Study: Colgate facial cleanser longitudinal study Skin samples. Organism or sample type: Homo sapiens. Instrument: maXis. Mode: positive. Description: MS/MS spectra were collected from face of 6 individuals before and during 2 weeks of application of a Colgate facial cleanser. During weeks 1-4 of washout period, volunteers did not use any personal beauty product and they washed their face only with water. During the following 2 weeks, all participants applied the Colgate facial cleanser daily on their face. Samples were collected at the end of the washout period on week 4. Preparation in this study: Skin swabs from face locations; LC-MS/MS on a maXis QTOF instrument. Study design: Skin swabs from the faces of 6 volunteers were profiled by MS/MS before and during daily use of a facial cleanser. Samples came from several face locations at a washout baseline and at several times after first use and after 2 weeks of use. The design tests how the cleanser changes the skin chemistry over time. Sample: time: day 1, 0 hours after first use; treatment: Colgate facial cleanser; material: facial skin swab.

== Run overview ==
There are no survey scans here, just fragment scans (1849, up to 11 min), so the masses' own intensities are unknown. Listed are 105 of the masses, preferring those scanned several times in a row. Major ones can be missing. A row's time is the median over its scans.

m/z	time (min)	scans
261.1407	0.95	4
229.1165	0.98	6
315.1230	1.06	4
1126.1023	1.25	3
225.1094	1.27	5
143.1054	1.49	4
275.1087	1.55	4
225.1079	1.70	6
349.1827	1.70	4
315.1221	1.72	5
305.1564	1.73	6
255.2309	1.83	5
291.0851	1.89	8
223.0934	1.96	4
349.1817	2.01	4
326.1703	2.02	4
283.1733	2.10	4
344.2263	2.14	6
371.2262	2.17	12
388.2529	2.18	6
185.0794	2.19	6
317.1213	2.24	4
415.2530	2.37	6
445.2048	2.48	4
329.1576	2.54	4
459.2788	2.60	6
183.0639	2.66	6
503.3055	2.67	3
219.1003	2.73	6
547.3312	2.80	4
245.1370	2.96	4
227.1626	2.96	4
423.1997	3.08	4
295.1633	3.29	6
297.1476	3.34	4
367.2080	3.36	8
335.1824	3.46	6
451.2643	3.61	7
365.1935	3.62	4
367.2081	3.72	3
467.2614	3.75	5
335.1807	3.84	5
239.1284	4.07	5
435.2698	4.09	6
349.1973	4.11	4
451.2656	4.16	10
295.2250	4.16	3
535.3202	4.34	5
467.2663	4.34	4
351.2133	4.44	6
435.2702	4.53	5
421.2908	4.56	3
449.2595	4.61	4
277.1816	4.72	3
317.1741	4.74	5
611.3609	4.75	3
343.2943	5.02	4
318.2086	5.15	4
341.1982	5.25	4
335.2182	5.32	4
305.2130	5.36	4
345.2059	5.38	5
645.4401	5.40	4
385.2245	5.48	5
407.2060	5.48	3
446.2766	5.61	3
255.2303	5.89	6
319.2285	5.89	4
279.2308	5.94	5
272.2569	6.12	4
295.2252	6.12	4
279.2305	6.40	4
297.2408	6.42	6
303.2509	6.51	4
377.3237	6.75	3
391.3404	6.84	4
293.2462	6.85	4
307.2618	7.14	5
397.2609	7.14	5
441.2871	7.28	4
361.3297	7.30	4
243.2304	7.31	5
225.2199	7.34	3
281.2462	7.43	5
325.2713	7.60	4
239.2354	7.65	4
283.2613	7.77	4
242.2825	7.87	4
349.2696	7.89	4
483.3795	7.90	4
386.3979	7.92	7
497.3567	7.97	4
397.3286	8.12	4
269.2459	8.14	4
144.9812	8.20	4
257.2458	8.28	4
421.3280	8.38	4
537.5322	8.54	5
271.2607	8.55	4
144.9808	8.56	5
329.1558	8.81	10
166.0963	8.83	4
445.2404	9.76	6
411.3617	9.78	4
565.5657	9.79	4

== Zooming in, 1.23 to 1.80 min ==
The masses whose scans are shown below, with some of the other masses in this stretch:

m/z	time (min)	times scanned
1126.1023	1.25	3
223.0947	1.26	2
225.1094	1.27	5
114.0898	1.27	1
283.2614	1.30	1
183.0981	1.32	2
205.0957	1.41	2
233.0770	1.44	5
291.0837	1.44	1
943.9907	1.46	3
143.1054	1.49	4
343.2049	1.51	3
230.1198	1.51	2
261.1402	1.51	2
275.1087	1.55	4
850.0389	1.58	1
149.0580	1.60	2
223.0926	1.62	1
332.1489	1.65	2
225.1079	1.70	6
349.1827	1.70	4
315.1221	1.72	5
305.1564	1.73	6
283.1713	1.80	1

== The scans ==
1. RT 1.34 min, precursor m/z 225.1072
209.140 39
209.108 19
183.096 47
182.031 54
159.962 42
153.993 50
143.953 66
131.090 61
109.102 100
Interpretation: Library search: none. No formula scored well. Precursor loses C2H2O to 183.096. Fragments with one fitting formula: 109.102 C8H13+.

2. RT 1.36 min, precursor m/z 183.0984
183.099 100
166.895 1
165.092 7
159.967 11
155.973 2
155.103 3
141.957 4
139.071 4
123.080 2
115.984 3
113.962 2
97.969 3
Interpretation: Tentative composition C6H11N6O+. This scan alone may not settle the call.

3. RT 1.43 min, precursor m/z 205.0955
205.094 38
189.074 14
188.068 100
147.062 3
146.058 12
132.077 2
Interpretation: Tentative composition C11H13N2O2+. This scan alone may not settle the call.

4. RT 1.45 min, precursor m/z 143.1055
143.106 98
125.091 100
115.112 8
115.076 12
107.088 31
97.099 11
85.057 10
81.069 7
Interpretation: Ion formula C8H15O2+; adduct and structure open. This scan alone may not settle the call.

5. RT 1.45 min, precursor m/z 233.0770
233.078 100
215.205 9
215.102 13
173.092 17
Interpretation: Tentative composition C11H14NaO4+. This scan alone may not settle the call.

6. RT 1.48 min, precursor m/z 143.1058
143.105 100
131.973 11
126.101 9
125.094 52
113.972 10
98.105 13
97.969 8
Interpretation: Likely formula C8H14O2 ([M+H]+, ion C8H15O2+).

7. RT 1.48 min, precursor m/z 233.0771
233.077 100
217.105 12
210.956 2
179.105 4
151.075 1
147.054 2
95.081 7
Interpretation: Tentative composition C11H14NaO4+. This scan alone may not settle the call.

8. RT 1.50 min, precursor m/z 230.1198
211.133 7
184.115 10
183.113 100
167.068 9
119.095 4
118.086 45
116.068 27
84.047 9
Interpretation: Likely formula C10H16N2O4 ([M+H]+, ion C10H17N2O4+). Estimated probability 0.81. Class: Carboxylic acids and derivatives. What was isolated is the M+1 isotope of that ion.

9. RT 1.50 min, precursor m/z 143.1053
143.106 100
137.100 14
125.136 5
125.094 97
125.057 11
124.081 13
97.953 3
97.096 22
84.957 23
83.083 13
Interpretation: Ion formula C8H15O2+; adduct and structure open. This scan alone may not settle the call.

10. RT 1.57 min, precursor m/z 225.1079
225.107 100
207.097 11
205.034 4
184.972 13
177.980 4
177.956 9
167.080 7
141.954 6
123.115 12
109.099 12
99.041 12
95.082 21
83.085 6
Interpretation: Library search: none. No formula scored well. Precursor loses H2O to 207.097. Fragments with one fitting formula: 83.085 C6H11+.

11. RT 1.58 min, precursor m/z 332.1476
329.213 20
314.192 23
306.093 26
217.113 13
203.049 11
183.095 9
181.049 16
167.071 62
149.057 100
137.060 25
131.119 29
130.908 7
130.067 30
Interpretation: Tentative composition C18H22NO5+. This scan alone may not settle the call. Some main peaks are unassigned, so the spectrum may be mixed.

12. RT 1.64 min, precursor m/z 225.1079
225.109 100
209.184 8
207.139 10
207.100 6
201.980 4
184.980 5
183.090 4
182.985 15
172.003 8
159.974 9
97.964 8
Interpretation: Tentative composition C10H18NaO4+. This scan alone may not settle the call.

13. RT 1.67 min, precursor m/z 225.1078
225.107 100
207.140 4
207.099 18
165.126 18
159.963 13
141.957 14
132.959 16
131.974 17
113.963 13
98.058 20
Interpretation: Tentative composition C10H18NaO4+. This scan alone may not settle the call.

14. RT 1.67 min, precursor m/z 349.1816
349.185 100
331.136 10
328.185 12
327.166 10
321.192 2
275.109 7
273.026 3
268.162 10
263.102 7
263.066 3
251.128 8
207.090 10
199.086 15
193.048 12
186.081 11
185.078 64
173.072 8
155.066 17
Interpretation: Tentative composition C14H30NaO8+. Another ion of the same compound would help confirm this.

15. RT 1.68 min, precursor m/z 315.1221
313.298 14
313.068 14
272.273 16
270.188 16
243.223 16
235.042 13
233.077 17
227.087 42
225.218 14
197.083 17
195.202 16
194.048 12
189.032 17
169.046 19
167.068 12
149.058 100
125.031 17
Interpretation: Tentative composition C18H19O5+. This scan alone may not settle the call. Some main peaks are unassigned, so the spectrum may be mixed.

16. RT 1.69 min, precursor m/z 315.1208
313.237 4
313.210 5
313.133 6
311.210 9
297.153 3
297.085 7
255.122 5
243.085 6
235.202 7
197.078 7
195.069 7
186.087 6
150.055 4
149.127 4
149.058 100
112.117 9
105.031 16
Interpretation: Likely Diethylene glycol dibenzoate, O=C(OCCOCCOC(=O)c1ccccc1)c1ccccc1 (C18H18O5, [M+H]+). Estimated probability 0.81.
Structure candidates for C18H18O5 [M+H]+, most likely first: 0.81 Diethylene glycol dibenzoate, O=C(OCCOCCOC(=O)c1ccccc1)c1ccccc1 | 0.19 something else
Annotated peaks: 149.058: C9H9O2+ (*CCOC(=O)c1ccccc1)

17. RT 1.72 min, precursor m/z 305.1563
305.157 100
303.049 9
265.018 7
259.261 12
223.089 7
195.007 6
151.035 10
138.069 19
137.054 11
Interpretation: Tentative composition C12H26NaO7+. Another ion of the same compound would help confirm this.

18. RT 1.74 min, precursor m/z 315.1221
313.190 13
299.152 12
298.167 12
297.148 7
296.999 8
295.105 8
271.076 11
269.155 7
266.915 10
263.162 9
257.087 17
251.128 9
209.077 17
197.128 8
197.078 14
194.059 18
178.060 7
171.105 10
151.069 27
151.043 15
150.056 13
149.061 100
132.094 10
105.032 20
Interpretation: Tentative composition C18H19O5+. Some main peaks are unassigned, so the spectrum may be mixed.

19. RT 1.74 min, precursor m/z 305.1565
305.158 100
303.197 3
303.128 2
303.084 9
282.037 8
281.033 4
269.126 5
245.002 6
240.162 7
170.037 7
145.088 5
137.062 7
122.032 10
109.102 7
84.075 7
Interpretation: Tentative composition C12H26NaO7+. Another ion of the same compound would help confirm this.

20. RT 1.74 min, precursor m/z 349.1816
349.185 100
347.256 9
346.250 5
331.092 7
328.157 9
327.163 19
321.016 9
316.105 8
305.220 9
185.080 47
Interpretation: Tentative composition C14H30NaO8+. Another ion of the same compound would help confirm this.

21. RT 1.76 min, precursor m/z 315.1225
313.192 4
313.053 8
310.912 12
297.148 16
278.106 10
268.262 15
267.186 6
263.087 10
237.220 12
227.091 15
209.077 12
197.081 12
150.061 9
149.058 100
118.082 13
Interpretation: Tentative composition C18H19O5+. This scan alone may not settle the call. Some main peaks are unassigned, so the spectrum may be mixed.

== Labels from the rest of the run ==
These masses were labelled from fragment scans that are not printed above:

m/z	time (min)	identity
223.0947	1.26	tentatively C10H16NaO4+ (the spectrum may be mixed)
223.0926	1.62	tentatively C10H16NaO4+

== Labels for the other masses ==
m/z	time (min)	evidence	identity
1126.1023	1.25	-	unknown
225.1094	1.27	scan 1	unknown
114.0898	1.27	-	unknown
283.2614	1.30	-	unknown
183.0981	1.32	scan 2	tentatively C6H11N6O+
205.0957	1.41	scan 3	tentatively C11H13N2O2+
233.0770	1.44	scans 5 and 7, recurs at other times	tentatively C11H14NaO4+ (perhaps background, or a peak's tail)
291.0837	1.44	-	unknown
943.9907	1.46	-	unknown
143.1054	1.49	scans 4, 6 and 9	probably C8H14O2 [M+H]+
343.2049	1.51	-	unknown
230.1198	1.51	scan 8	perhaps an isotope peak of C10H17N2O4+
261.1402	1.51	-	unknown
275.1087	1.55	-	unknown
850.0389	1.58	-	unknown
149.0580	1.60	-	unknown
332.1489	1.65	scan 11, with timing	probably [M+NH4]+ of the molecule that gives 315.1221 (likely Diethylene glycol dibenzoate), usually a lab contaminant
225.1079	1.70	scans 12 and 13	tentatively C10H18NaO4+
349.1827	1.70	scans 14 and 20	tentatively C14H30NaO8+
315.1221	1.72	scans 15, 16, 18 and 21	likely Diethylene glycol dibenzoate, C18H18O5 [M+H]+, usually a lab contaminant
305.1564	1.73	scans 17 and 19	tentatively C12H26NaO7+
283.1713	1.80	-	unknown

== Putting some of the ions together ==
- At 1.72 min, 2 masses probably come from one molecule, likely Diethylene glycol dibenzoate (C18H18O5), usually a lab contaminant: 315.1221 [M+H]+ and 332.1489 [M+NH4]+.